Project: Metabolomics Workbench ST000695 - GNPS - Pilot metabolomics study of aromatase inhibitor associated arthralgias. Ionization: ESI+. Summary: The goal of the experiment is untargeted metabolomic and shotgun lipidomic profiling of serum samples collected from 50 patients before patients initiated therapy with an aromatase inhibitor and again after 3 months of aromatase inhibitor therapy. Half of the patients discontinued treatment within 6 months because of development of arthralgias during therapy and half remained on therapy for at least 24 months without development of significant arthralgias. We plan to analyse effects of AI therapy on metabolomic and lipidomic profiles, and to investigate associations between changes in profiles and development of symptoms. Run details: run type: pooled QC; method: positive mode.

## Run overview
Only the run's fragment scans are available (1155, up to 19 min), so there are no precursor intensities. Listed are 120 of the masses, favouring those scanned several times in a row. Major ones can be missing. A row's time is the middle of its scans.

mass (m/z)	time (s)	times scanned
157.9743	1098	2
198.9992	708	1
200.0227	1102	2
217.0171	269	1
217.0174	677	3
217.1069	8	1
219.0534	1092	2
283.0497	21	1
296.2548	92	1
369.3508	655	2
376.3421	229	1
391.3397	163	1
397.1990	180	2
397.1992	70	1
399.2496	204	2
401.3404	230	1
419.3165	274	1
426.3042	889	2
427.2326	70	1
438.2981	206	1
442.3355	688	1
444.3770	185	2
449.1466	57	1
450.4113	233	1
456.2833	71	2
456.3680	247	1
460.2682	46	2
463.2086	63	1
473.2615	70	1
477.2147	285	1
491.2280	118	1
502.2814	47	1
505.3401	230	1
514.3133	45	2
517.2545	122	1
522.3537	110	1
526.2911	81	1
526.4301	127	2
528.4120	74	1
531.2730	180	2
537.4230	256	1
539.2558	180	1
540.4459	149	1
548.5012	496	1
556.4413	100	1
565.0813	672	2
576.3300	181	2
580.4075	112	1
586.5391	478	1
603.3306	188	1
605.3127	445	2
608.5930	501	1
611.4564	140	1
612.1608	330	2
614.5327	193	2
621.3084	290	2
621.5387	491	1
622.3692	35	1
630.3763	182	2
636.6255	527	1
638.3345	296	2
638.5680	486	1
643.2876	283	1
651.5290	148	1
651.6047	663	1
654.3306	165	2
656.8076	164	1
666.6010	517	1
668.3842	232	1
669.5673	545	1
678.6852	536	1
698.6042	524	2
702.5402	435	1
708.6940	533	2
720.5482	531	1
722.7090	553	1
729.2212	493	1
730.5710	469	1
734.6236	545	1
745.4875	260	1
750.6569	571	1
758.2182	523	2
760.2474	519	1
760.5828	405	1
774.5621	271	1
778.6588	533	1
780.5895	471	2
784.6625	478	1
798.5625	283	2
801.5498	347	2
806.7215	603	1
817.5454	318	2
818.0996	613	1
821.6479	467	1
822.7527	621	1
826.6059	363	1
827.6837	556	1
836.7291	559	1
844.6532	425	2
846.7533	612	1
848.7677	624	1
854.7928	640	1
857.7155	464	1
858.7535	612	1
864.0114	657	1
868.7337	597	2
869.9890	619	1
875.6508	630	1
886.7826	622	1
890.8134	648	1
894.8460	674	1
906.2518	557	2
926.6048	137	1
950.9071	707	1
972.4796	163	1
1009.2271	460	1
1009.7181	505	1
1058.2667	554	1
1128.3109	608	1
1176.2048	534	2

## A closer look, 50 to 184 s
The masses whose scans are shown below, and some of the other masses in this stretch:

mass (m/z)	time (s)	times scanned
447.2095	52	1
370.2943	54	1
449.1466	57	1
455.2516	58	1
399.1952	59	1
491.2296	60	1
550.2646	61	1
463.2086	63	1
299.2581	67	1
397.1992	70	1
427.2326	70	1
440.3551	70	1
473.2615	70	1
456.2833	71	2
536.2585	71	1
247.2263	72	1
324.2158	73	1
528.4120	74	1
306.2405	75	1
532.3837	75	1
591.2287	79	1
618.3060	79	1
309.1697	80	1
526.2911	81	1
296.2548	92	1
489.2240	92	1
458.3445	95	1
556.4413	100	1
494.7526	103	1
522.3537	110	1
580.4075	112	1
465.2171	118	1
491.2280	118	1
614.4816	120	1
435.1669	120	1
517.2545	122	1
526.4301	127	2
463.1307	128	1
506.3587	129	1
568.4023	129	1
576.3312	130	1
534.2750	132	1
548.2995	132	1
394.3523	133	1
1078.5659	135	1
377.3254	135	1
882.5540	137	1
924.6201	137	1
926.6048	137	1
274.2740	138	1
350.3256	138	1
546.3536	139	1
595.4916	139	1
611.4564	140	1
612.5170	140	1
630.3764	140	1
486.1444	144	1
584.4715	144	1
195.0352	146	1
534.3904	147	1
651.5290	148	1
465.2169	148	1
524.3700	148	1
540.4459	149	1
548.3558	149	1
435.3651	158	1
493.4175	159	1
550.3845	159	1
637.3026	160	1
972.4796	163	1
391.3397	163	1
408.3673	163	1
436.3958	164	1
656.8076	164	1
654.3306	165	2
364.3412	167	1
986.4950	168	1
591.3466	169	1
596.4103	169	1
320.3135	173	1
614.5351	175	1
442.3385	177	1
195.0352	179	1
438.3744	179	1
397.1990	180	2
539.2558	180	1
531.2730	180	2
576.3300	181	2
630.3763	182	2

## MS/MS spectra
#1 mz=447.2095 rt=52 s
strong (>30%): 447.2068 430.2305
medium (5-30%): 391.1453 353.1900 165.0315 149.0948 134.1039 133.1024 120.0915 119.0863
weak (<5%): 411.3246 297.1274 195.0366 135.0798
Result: Fragments with one fitting formula: 133.1024 C10H13+, 119.0863 C9H11+.

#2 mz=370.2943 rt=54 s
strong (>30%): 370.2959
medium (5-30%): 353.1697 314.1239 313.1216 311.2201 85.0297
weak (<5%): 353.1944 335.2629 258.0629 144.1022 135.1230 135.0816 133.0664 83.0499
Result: Level 3: CAR 14:1 | C21H39NO4 | [M+H]+.
Annotated peaks:
  83.0499: C5H7O+
  85.0297: C4H5O2+
  135.0816: C9H11O+
  144.1022: C7H14NO2+
  370.2959: precursor

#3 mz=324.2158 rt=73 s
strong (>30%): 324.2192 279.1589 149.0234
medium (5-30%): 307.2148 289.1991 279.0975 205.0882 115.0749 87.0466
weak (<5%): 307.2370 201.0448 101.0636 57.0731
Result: Composition C18H30NO4+; not identified further. Estimated probability 0.99. Likely class: Benzene and substituted derivatives.
Annotated peaks:
  115.0749: C6H11O2+
  149.0234: C8H5O3+
  279.1589: C16H23O4+ (loss of C2H7N)
  307.2148: C18H29NO3+•
  324.2192: precursor

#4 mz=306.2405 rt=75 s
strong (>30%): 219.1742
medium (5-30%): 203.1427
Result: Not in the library, but it fragments like a known compound (CCNCc1cc(C(C)(C)C)c(O)c(C(C)(C)C)c1) offset by +42.0106 = +C2H2O. 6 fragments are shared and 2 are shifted. That gives C19H31NO2 ([M+H]+). The link is tentative.
Annotated peaks:
  203.1427: C14H19O+
  219.1742: C15H23O+ (loss of C4H9NO)

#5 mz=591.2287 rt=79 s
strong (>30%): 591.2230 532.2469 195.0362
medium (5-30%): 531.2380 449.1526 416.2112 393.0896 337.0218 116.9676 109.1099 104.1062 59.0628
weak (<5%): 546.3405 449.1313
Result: Unassigned.

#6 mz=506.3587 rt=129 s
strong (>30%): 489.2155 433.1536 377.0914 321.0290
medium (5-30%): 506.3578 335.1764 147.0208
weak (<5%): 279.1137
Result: Tentative composition C26H53NO6P+. Some main peaks are unassigned, so the spectrum may be mixed.

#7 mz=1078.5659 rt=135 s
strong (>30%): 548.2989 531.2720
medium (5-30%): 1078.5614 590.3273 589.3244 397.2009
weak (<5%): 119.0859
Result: Tentative composition C66H80NO12+. This ion alone may not settle the call. Some main peaks are unassigned, so the spectrum may be mixed.

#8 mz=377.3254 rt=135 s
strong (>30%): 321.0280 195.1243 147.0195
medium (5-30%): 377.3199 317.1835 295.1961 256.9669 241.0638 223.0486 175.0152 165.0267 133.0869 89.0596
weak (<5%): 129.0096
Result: Tentative composition C21H45O5+.

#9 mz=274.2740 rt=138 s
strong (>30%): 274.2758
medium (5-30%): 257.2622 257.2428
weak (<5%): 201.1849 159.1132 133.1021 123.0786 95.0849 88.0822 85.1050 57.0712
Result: Tentative composition C16H36NO2+. This scan alone may not settle the call.

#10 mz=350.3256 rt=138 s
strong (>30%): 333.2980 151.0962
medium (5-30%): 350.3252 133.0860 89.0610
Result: [M+NH4]+ of C19H40O4; a weak lead is 2-[2-(2-tridecoxyethoxy)ethoxy]ethanol, CCCCCCCCCCCCCOCCOCCOCCO or something close to it. Estimated probability 0.51.
Annotated peaks:
  151.0962: C6H15O4+
  350.3252: precursor

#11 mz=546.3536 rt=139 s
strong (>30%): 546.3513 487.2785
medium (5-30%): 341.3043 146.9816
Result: Likely the lipid LPC 18:0 (C26H54NO7P, [M+Na]+). Estimated probability 0.74.
Annotated peaks:
  146.9816: C2H5NaO4P+
  341.3043: C21H41O3+
  487.2785: C23H45NaO7P+ (loss of C3H9N)
  546.3513: precursor

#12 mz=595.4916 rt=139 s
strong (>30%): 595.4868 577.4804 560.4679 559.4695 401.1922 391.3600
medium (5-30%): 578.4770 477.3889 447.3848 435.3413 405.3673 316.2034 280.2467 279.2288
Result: Composition C36H67O6+; not identified further. This scan alone may not settle the call.

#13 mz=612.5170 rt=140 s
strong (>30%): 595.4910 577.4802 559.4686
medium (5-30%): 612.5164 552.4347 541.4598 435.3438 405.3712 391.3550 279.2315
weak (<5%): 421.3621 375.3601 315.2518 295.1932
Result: Tentative composition C36H70NO6+. This ion alone may not settle the call.

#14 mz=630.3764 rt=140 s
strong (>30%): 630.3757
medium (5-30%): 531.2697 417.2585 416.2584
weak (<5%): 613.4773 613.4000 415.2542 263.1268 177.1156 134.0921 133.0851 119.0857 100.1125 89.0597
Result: Fragments with one fitting formula: 119.0857 C9H11+, 100.1125 C6H14N+, 89.0597 C4H9O2+.

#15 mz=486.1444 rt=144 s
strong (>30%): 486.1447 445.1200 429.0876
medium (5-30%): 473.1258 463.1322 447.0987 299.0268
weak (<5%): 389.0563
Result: Likely siloxane background ion. Estimated probability 0.95.

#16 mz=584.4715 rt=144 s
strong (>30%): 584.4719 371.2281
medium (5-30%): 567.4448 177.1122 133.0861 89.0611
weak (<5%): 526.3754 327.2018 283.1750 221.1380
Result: [M+NH4]+ of C30H62O9; a weak lead is CCCCCCCCCCCCCCOCCOCCOCCOCCOCCOCCOCCOCCO or something close to it. Estimated probability 0.51.
Ranked candidates for C30H62O9 [M+NH4]+:
  CCCCCCCCCCCCCCOCCOCCOCCOCCOCCOCCOCCOCCO (39%)
  CCCCCCCCCCCCC(C)OCCOCCOCCOCCOCCOCCOCCOCCO (in silico) (5%)
  other (56%)
Annotated peaks:
  89.0611: C4H9O2+
  133.0861: C6H13O3+
  177.1122: C8H17O4+
  327.2018: C14H31O8+
  371.2281: C16H35O9+
  584.4719: precursor

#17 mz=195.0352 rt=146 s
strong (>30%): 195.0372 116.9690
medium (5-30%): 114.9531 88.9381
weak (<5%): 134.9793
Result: Likely inorganic or metal-containing ion. Estimated probability 0.80.

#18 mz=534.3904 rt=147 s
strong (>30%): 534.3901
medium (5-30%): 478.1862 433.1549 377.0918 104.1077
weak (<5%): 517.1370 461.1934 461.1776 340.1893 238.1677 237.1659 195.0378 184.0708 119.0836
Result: Tentative composition C28H57NO6P+.

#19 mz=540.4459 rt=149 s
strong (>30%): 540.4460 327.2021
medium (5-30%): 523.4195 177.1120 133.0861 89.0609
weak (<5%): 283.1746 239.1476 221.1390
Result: C28H62NO8+; most likely C28H58O8 as [M+NH4]+. No structure assigned. Estimated probability 0.87.
Ranked candidates for C28H58O8 [M+NH4]+:
  CCCCCCCCCCCCCCOCCOCCOCCOCCOCCOCCOCCO (26%)
  CCCCCCCCCCCCC(C)OCCOCCOCCOCCOCCOCCOCCO (in silico) (6%)
  other (68%)
Annotated peaks:
  283.1746: C12H27O7+
  327.2021: C14H31O8+
  523.4195: C28H59O8+ (loss of NH3)
  540.4460: precursor

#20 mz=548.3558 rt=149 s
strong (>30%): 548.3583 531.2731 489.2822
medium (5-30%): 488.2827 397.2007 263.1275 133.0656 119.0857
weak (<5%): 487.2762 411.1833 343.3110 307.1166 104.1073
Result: Fragments with one fitting formula: 119.0857 C9H11+, 104.1073 C5H14NO+.

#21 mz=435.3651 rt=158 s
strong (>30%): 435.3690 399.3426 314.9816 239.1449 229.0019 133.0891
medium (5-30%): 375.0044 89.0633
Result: Tentative composition C24H51O6+. This scan alone may not settle the call.

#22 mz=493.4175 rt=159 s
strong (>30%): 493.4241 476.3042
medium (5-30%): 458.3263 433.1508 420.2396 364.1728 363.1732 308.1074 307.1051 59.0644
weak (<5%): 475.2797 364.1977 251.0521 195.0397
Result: Tentative composition C26H57N2O6+. This ion alone may not settle the call.

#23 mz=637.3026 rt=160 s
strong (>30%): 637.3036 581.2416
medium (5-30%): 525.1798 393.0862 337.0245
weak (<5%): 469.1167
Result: Tentative composition C33H51O8P2+. This ion alone may not settle the call. Estimated probability 0.70.
Annotated peaks:
  337.0245: C11H15O8P2+
  393.0862: C15H23O8P2+
  469.1167: C21H27O8P2+
  525.1798: C25H35O8P2+
  581.2416: C29H43O8P2+ (loss of C4H8)
  637.3036: precursor

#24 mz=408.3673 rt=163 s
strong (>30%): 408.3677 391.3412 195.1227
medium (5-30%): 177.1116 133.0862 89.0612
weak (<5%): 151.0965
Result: [M+NH4]+ of C22H46O5; a weak lead is 2-[2-[2-(2-tetradecoxyethoxy)ethoxy]ethoxy]ethanol, CCCCCCCCCCCCCCOCCOCCOCCOCCO or something close to it. Estimated probability 0.51. Likely class: Organooxygen compounds.
Annotated peaks:
  195.1227: C8H19O5+
  391.3412: C22H47O5+ (loss of NH3)
  408.3677: precursor

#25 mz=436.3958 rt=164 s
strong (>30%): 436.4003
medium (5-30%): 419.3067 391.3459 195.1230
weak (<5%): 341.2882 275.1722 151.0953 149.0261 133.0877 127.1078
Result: C24H54NO5+; most likely C24H50O5 as [M+NH4]+. No structure assigned. Estimated probability 0.78.
Ranked candidates for C24H50O5 [M+NH4]+:
  2-[2-[2-(2-hexadecoxyethoxy)ethoxy]ethoxy]ethanol, CCCCCCCCCCCCCCCCOCCOCCOCCOCCO (47%)
  other (53%)
Annotated peaks:
  195.1230: C8H19O5+
  436.4003: precursor

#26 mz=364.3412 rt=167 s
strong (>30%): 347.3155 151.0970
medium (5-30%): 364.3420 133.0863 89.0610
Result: Likely 2-[2-(2-tetradecoxyethoxy)ethoxy]ethanol, CCCCCCCCCCCCCCOCCOCCOCCO or a close isomer (C20H42O4, [M+NH4]+). Estimated probability 0.72. Likely class: Organooxygen compounds.
Annotated peaks:
  151.0970: C6H15O4+
  347.3155: C20H43O4+ (loss of NH3)
  364.3420: precursor

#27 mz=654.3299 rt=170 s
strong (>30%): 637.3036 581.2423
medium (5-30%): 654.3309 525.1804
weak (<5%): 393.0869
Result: [M+NH4]+ of C33H50O8P2; best candidate, uncertain: CC(C)(C)c1ccc(OP2(=O)OCC3(CO2)COP(=O)(Oc2ccc(C(C)(C)C)cc2C(C)(C)C)OC3)c(C(C)(C)C)c1. Estimated probability 0.63.
Ranked candidates for C33H50O8P2 [M+NH4]+:
  CC(C)(C)c1ccc(OP2(=O)OCC3(CO2)COP(=O)(Oc2ccc(C(C)(C)C)cc2C(C)(C)C)OC3)c(C(C)(C)C)c1 (63%)
  other (37%)
Annotated peaks:
  525.1804: C25H35O8P2+
  581.2423: C29H43O8P2+ (loss of C4H11N)
  637.3036: C33H51O8P2+ (loss of NH3)
  654.3309: precursor

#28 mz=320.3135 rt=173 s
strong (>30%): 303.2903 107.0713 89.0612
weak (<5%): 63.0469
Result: [M+NH4]+ of C18H38O3; a weak lead is 2-(2-tetradecoxyethoxy)ethanol, CCCCCCCCCCCCCCOCCOCCO or something close to it. Estimated probability 0.62.
Annotated peaks:
  107.0713: C4H11O3+
  303.2903: C18H39O3+ (loss of NH3)

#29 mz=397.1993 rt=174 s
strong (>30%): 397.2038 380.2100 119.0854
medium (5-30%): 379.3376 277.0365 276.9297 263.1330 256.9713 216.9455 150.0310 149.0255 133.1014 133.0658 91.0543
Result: Fragments with one fitting formula: 133.1014 C10H13+, 119.0854 C9H11+, 91.0543 C7H7+.

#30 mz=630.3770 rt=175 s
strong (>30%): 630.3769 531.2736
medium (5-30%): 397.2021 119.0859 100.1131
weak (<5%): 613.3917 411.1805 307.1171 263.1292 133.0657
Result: Formula candidates: C39H52NO6+ 0.31; C32H57NO9P+ 0.09. Fragments with one fitting formula: 119.0859 C9H11+, 100.1131 C6H14N+.

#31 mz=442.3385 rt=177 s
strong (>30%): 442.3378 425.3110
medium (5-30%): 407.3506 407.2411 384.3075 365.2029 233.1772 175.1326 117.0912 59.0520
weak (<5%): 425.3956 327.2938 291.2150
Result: Unassigned.

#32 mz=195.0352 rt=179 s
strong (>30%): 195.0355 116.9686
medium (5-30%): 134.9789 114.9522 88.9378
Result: Likely inorganic or metal-containing ion. Estimated probability 0.80.

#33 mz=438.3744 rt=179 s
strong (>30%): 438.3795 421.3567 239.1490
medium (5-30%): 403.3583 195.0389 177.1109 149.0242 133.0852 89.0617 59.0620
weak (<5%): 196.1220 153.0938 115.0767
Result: C23H52NO6+; most likely C23H48O6 as [M+NH4]+. No structure assigned. This scan alone may not settle the call. Estimated probability 0.75.
Ranked candidates for C23H48O6 [M+NH4]+:
  2-[2-[2-[2-(2-tridecoxyethoxy)ethoxy]ethoxy]ethoxy]ethanol, CCCCCCCCCCCCCOCCOCCOCCOCCOCCO (27%)
  other (73%)
Annotated peaks:
  239.1490: C10H23O6+
  421.3567: C23H49O6+ (loss of NH3)
  438.3795: precursor

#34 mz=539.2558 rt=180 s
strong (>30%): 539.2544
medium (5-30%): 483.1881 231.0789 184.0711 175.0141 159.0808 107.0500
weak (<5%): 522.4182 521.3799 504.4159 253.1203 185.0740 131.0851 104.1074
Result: Fragments with one fitting formula: 107.0500 C7H7O+, 104.1074 C5H14NO+.

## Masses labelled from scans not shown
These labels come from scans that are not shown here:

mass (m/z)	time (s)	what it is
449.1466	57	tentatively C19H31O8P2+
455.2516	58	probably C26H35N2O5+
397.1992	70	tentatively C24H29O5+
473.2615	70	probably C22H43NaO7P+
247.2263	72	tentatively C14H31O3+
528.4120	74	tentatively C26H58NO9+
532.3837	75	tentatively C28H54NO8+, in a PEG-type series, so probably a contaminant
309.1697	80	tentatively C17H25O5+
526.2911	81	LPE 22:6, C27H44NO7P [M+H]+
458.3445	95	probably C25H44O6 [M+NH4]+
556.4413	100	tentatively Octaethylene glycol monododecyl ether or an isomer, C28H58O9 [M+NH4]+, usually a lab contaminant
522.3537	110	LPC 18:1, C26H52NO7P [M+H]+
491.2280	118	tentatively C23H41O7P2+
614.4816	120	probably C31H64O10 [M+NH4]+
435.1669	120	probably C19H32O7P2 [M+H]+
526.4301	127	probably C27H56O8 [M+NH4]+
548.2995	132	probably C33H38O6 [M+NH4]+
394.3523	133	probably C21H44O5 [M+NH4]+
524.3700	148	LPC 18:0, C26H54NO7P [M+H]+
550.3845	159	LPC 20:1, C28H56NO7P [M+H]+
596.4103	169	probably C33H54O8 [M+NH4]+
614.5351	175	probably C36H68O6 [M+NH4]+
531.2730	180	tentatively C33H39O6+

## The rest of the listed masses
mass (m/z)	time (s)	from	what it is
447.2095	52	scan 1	unlabelled
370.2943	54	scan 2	CAR 14:1, C21H39NO4 [M+H]+
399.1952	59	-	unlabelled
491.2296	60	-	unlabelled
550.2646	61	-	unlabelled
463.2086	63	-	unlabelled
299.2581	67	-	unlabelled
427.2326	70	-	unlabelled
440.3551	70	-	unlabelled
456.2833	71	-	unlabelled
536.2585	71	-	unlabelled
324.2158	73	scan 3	C18H30NO4+
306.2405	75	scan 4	probably C19H31NO2 [M+H]+
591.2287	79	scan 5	unlabelled
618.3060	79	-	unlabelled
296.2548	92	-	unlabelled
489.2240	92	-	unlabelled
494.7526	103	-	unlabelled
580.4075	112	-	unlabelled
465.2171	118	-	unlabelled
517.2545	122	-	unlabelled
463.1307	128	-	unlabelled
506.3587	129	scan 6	tentatively C26H53NO6P+ (the spectrum may be mixed)
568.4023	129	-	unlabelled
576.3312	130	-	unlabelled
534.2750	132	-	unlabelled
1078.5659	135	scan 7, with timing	probably [2M+NH4]+ of the molecule that gives 548.2995 (C33H38O6)
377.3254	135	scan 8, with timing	probably [M+H]+ of the molecule that gives 394.3523 (C21H44O5)
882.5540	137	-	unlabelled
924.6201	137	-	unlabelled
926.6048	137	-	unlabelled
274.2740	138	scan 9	tentatively C16H36NO2+
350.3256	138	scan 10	tentatively 2-[2-(2-tridecoxyethoxy)ethoxy]ethanol or an isomer, C19H40O4 [M+NH4]+, usually a lab contaminant
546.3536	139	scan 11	likely LPC 18:0, C26H54NO7P [M+Na]+
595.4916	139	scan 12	probably C36H67O6+
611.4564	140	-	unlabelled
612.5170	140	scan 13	tentatively C36H70NO6+
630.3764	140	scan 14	unlabelled
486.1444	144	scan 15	probably a siloxane background ion
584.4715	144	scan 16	tentatively CCCCCCCCCCCCCCOCCOCCOCCOCCOCCOCCOCCOCCO or an isomer, C30H62O9 [M+NH4]+, usually a lab contaminant
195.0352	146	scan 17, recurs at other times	probably an inorganic or metal-containing ion (perhaps background, or a peak's tail)
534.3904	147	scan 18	tentatively C28H57NO6P+
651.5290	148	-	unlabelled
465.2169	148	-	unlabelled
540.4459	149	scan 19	probably C28H58O8 [M+NH4]+, in a PEG-type series, so probably a contaminant
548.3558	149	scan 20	unlabelled
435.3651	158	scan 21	tentatively C24H51O6+
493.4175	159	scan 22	tentatively C26H57N2O6+
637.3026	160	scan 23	tentatively C33H51O8P2+
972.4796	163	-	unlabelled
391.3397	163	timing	probably [M+H]+ of the molecule that gives 408.3673 (C22H46O5), usually a lab contaminant
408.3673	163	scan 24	tentatively 2-[2-[2-(2-tetradecoxyethoxy)ethoxy]ethoxy]ethanol or an isomer, C22H46O5 [M+NH4]+, usually a lab contaminant
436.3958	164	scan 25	probably C24H50O5 [M+NH4]+
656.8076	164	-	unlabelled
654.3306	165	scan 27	tentatively CC(C)(C)c1ccc(OP2(=O)OCC3(CO2)COP(=O)(Oc2ccc(C(C)(C)C)cc2C(C)(C)C)OC3)c(C(C)(C)C)c1, C33H50O8P2 [M+NH4]+, usually a lab contaminant
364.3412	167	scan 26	likely 2-[2-(2-tetradecoxyethoxy)ethoxy]ethanol or an isomer, C20H42O4 [M+NH4]+, usually a lab contaminant
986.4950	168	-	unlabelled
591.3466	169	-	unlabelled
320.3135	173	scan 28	tentatively 2-(2-tetradecoxyethoxy)ethanol or an isomer, C18H38O3 [M+NH4]+, usually a lab contaminant
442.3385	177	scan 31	unlabelled
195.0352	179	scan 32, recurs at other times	probably an inorganic or metal-containing ion (perhaps background, or a peak's tail)
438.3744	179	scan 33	probably C23H48O6 [M+NH4]+
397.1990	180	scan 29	unlabelled
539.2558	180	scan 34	unlabelled
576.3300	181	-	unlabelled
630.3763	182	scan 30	unlabelled

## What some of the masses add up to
- At 132 s, 2 masses probably come from one molecule, C33H38O6: 548.2995 [M+NH4]+ and 1078.5659 [2M+NH4]+.
- At 133 s, 2 masses probably come from one molecule, C21H44O5: 394.3523 [M+NH4]+ and 377.3254 [M+H]+.
- At 163 s, 2 masses probably come from one molecule, tentatively 2-[2-[2-(2-tetradecoxyethoxy)ethoxy]ethoxy]ethanol or an isomer (C22H46O5), usually a lab contaminant: 408.3673 [M+NH4]+ and 391.3397 [M+H]+.